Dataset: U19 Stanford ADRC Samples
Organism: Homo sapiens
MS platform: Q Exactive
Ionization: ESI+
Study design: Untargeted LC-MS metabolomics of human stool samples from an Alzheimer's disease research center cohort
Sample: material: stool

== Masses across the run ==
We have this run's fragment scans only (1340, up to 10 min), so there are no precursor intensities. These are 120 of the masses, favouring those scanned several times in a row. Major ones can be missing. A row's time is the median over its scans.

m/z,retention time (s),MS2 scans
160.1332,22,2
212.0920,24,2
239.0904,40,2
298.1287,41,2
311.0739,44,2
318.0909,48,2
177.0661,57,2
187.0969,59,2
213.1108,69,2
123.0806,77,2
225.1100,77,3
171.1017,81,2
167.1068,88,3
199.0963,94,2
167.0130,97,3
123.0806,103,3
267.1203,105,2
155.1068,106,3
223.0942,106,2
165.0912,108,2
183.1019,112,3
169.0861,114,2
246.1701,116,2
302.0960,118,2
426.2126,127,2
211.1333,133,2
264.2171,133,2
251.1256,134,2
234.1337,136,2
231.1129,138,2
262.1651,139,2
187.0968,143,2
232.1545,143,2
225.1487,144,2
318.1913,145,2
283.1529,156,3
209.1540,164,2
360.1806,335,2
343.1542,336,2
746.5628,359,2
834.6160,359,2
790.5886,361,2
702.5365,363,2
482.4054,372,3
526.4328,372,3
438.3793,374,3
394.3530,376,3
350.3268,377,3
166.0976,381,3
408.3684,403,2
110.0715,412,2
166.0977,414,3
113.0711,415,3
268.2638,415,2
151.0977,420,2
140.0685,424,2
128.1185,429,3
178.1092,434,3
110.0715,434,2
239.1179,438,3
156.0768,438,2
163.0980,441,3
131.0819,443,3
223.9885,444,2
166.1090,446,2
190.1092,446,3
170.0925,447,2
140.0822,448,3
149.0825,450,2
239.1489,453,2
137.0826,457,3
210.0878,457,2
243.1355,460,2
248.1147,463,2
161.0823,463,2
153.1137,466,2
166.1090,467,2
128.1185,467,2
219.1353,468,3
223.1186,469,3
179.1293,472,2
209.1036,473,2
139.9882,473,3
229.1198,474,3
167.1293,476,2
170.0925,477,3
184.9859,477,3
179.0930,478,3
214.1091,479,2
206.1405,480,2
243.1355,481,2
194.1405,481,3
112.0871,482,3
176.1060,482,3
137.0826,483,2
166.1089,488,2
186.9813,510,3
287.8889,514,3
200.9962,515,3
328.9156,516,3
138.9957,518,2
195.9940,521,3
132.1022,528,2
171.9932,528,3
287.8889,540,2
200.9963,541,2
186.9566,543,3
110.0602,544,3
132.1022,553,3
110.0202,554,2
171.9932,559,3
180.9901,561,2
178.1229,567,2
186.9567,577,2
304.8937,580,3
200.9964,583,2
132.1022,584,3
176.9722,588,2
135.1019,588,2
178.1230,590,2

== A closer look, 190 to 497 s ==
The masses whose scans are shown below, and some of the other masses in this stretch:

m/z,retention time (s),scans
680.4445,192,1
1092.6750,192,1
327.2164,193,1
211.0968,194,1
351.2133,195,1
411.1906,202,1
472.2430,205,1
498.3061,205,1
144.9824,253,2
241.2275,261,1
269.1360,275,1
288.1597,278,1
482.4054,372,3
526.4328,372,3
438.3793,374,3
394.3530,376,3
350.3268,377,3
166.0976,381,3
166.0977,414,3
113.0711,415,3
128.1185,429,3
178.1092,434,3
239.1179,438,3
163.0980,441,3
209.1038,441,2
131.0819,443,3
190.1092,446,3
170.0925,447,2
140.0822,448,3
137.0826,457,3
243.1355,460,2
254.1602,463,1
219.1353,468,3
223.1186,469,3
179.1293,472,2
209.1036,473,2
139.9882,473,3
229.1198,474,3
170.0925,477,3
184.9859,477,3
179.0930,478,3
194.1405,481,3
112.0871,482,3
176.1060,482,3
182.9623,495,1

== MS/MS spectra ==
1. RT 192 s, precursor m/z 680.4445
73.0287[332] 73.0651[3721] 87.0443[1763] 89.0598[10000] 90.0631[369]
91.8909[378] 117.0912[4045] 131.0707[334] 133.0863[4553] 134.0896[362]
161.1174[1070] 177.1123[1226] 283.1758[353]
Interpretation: [M+NH4]+ of C30H62O15; best candidate, uncertain: CCOCCOCCOCCOCCOCCOCCOCCOCCOCCOCCOCCOCCOCCOCCO. (p = 0.66).
Chance of each structure for C30H62O15 [M+NH4]+: CCOCCOCCOCCOCCOCCOCCOCCOCCOCCOCCOCCOCCOCCOCCO 0.66; other 0.34
Peak assignments: 73.0651 C4H9O+; 87.0443 C4H7O2+; 89.0598 C4H9O2+; 117.0912 C6H13O2+; 133.0863 C6H13O3+; 161.1174 C8H17O3+; 177.1123 C8H17O4+

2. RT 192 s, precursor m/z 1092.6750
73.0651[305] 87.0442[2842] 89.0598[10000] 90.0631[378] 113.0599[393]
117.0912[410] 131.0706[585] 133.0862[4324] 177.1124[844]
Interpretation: [M+NH4]+ of C48H98O25, probably OCCOCCOCCOCCOCCOCCOCCOCCOCCOCCOCCOCCOCCOCCOCCOCCOCCOCCOCCOCCOCCOCCOCCOCCO. (p = 0.71).
Chance of each structure for C48H98O25 [M+NH4]+: OCCOCCOCCOCCOCCOCCOCCOCCOCCOCCOCCOCCOCCOCCOCCOCCOCCOCCOCCOCCOCCOCCOCCOCCO 0.71; other 0.29
Peak assignments: 87.0442 C4H7O2+; 89.0598 C4H9O2+; 117.0912 C6H13O2+; 131.0706 C6H11O3+; 133.0862 C6H13O3+; 177.1124 C8H17O4+

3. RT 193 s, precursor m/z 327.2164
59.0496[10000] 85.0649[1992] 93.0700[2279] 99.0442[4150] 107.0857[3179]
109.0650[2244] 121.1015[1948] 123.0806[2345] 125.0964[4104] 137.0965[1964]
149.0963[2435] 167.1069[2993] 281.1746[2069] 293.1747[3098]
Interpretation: Ion C18H31O5+, likely [M+H]+ of C18H30O5; structure open. (p = 0.83).
Peak assignments: 59.0496 C3H7O+; 85.0649 C5H9O+; 93.0700 C7H9+; 99.0442 C5H7O2+; 107.0857 C8H11+; 109.0650 C7H9O+; 121.1015 C9H13+; 123.0806 C8H11O+; 125.0964 C8H13O+; 137.0965 C9H13O+; 149.0963 C10H13O+; 167.1069 C10H15O2+; 281.1746 C16H25O4+ loss of C2H6O; 293.1747 C17H25O4+

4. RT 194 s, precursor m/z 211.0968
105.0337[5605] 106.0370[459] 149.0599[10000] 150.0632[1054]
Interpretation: [M+H]+ of C11H14O4; a weak lead is 2-(2-Hydroxyethoxy)ethyl benzoate, O=C(OCCOCCO)c1ccccc1 or something close to it. (p = 0.52). Class: Benzene and substituted derivatives.
Chance of each structure for C11H14O4 [M+H]+: 2-(2-Hydroxyethoxy)ethyl benzoate, O=C(OCCOCCO)c1ccccc1 0.44; other 0.56
Peak assignments: 105.0337 C7H5O+; 149.0599 C9H9O2+ loss of C2H6O2

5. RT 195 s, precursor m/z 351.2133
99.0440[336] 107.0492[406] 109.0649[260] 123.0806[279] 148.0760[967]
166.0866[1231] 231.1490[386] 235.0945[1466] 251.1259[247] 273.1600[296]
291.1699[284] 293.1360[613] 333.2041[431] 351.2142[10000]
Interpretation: Ion C18H32NaO5+, likely [M+Na]+ of C18H32O5; structure open. (p = 0.78).
Peak assignments: 99.0440 C5H7O2+; 107.0492 C7H7O+; 109.0649 C7H9O+; 123.0806 C8H11O+; 235.0945 C11H16NaO4+; 251.1259 C12H20NaO4+; 293.1360 C14H22NaO5+ loss of C4H10; 333.2041 C18H30NaO4+ loss of H2O; 351.2142 C18H32NaO5+ precursor

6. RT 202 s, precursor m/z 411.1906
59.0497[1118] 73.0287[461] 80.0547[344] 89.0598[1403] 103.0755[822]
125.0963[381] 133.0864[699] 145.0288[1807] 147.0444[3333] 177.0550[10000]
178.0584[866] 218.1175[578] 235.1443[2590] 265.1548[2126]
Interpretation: [M+H]+ of C23H26N2O5; best candidate, uncertain: COc1cc(C=CC(=O)NCCCCNC(=O)C=Cc2ccc(O)cc2)ccc1O. (p = 0.69). Class: Cinnamic acids and derivatives.
Chance of each structure for C23H26N2O5 [M+H]+: COc1cc(C=CC(=O)NCCCCNC(=O)C=Cc2ccc(O)cc2)ccc1O 0.69; Coumaroyl feruloylputrescine, COc1cc(C=CC(=O)N(CCCCN)C(=O)C=Cc2ccc(O)cc2)ccc1O 0.04; other 0.27
Peak assignments: 59.0497 C3H7O+; 73.0287 C3H5O2+; 103.0755 C5H11O2+; 145.0288 C9H5O2+; 147.0444 C9H7O2+; 177.0550 C10H9O3+; 218.1175 C13H16NO2+; 235.1443 C13H19N2O2+; 265.1548 C14H21N2O3+

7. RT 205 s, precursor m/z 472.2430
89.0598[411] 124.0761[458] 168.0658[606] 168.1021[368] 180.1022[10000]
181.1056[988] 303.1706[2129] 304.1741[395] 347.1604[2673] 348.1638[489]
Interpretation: Best ion formula, uncertain: C25H34N3O6+. A better scan would help confirm this. (p = 0.64).
Peak assignments: 124.0761 C7H10NO+; 168.0658 C8H10NO3+; 180.1022 C10H14NO2+; 303.1706 C17H23N2O3+; 347.1604 C18H23N2O5+

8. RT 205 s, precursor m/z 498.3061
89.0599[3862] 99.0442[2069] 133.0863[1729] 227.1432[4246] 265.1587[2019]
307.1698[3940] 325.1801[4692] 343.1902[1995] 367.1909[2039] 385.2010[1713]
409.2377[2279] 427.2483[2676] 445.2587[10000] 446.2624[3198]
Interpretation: Ion C26H44NO8+, likely [M+NH4]+ of C26H40O8; structure open. (p = 0.80).
Peak assignments: 89.0599 C4H9O2+; 99.0442 C5H7O2+; 133.0863 C6H13O3+; 227.1432 C16H19O+; 265.1587 C19H21O+; 367.1909 C23H27O4+; 385.2010 C23H29O5+; 409.2377 C26H33O4+; 427.2483 C26H35O5+; 445.2587 C26H37O6+ loss of 2 H2O + NH3

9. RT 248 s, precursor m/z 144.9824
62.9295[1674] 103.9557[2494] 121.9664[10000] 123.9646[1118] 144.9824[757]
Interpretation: Reads as inorganic or metal-containing ion. (p = 0.80)

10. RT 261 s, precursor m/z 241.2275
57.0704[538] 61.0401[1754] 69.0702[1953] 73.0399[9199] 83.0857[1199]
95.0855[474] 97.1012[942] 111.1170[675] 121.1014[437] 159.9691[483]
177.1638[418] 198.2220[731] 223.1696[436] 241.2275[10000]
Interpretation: Ion C14H29N2O+, likely [M+H]+ of C14H28N2O; structure open. (p = 0.87).
Chance of each structure for C14H28N2O [M+H]+: 4-undecylimidazolidin-2-one, CCCCCCCCCCCC1CNC(=O)N1 0.08; 5,5-dipentyl-1,3-diazinan-2-one, CCCCCC1(CCCCC)CNC(=O)NC1 0.07; 4,5,6-tri(propan-2-yl)-1,3-diazepan-2-one, CC(C)C1CNC(=O)NC(C(C)C)C1C(C)C 0.04; CCCCCC1(CCCCC)CCNC(=O)N1 (in silico) 0.03; other 0.78
Peak assignments: 57.0704 C4H9+; 69.0702 C5H9+; 73.0399 C2H5N2O+; 83.0857 C6H11+; 95.0855 C7H11+; 97.1012 C7H13+; 111.1170 C8H15+; 121.1014 C9H13+; 177.1638 C13H21+; 198.2220 C13H28N+ loss of HNCO; 241.2275 C14H29N2O+ precursor

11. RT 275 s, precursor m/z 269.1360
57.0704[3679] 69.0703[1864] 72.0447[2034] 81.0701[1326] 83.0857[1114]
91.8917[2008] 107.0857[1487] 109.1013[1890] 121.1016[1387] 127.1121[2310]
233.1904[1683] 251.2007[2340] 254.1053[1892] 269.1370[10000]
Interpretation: Best ion formula, uncertain: C12H22NaO5+. The call may need more than this one scan. (p = 0.70).
Peak assignments: 57.0704 C4H9+; 69.0703 C5H9+; 81.0701 C6H9+; 83.0857 C6H11+; 107.0857 C8H11+; 109.1013 C8H13+; 121.1016 C9H13+; 127.1121 C8H15O+; 269.1370 C12H22NaO5+ precursor

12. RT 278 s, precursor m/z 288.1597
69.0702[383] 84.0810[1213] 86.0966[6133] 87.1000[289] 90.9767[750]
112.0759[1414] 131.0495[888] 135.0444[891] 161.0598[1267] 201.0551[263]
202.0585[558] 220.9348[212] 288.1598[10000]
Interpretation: [M+H]+ of C17H21NO3; a weak lead is Piperanine, O=C(C=CCCc1ccc2c(c1)OCO2)N1CCCCC1 or something close to it. (p = 0.62). Class: Benzodioxoles.
Peak assignments: 69.0702 C5H9+; 84.0810 C5H10N+; 86.0966 C5H12N+; 112.0759 C6H10NO+; 131.0495 C9H7O+; 135.0444 C8H7O2+; 161.0598 C10H9O2+; 201.0551 C12H9O3+ loss of C5H13N; 288.1598 C17H22NO3+ precursor

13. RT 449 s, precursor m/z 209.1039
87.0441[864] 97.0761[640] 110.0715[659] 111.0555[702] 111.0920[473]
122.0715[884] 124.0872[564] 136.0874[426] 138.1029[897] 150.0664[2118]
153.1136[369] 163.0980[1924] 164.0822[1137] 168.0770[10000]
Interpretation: Best ion formula, uncertain: C9H13N4O2+. (p = 0.88).
Peak assignments: 87.0441 C4H7O2+; 97.0761 C5H9N2+; 110.0715 C5H8N3+ loss of C4H5NO2; 111.0555 C5H7N2O+ loss of C4H6N2O; 111.0920 C6H11N2+ loss of C3H2N2O2; 122.0715 C6H8N3+ loss of C3H5NO2; 124.0872 C6H10N3+ loss of C3H3NO2; 136.0874 C7H10N3+ loss of C2H3NO2; 138.1029 C7H12N3+ loss of C2HNO2; 150.0664 C7H8N3O+ loss of C2H5NO; 163.0980 C8H11N4+ loss of CH2O2; 164.0822 C8H10N3O+ loss of CH3NO; 168.0770 C7H10N3O2+ loss of C2H3N

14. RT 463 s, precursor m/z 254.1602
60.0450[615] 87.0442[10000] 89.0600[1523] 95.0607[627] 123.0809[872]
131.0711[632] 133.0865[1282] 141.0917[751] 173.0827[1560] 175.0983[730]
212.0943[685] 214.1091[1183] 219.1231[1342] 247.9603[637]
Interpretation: Best ion formula, uncertain: C10H24NO6+. (p = 0.75).
Peak assignments: 60.0450 C2H6NO+; 87.0442 C4H7O2+; 89.0600 C4H9O2+; 123.0809 C8H11O+; 131.0711 C6H11O3+; 133.0865 C6H13O3+; 141.0917 C8H13O2+; 219.1231 C10H19O5+ loss of H2O + NH3

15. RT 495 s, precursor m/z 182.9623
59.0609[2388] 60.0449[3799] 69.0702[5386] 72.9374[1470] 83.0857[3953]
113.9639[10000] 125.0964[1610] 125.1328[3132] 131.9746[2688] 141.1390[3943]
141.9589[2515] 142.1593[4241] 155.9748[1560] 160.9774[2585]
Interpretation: No annotation.

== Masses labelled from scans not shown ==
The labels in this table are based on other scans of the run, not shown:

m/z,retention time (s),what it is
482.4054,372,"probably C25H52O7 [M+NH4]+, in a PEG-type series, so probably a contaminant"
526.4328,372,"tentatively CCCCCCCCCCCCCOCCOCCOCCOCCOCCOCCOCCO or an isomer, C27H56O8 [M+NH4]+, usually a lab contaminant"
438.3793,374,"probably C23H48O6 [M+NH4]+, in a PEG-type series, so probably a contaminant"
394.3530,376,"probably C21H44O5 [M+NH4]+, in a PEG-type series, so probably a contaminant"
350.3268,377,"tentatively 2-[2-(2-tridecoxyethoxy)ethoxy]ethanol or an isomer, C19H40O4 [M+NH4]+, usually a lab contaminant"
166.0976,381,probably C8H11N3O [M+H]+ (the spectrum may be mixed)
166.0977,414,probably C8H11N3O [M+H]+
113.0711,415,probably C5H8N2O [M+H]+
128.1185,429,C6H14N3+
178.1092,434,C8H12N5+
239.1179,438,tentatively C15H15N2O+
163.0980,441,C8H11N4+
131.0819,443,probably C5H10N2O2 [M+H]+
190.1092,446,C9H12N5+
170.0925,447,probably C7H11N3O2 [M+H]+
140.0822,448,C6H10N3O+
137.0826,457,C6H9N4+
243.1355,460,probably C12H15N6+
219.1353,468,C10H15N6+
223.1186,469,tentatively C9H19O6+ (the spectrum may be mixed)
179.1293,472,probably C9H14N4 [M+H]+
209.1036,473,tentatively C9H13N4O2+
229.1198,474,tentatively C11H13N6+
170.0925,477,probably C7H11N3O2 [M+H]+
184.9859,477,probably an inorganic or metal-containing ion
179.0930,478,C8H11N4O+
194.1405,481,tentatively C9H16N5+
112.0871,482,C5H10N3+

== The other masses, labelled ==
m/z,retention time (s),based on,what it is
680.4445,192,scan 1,"tentatively CCOCCOCCOCCOCCOCCOCCOCCOCCOCCOCCOCCOCCOCCOCCO, C30H62O15 [M+NH4]+, usually a lab contaminant"
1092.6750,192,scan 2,"likely OCCOCCOCCOCCOCCOCCOCCOCCOCCOCCOCCOCCOCCOCCOCCOCCOCCOCCOCCOCCOCCOCCOCCOCCO, C48H98O25 [M+NH4]+, usually a lab contaminant"
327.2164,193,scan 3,probably C18H30O5 [M+H]+
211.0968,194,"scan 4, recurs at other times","tentatively 2-(2-Hydroxyethoxy)ethyl benzoate or an isomer, C11H14O4 [M+H]+, usually a lab contaminant (perhaps background, or a peak's tail)"
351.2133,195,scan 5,probably C18H32O5 [M+Na]+
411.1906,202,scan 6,"tentatively COc1cc(C=CC(=O)NCCCCNC(=O)C=Cc2ccc(O)cc2)ccc1O, C23H26N2O5 [M+H]+"
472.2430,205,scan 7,tentatively C25H34N3O6+
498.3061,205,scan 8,probably C26H40O8 [M+NH4]+
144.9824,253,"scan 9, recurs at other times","probably an inorganic or metal-containing ion (perhaps background, or a peak's tail)"
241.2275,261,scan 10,probably C14H28N2O [M+H]+
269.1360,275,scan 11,tentatively C12H22NaO5+
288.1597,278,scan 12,"tentatively Piperanine or an isomer, C17H21NO3 [M+H]+"
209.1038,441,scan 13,tentatively C9H13N4O2+
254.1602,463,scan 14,tentatively C10H24NO6+
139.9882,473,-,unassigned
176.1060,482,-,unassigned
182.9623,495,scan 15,unassigned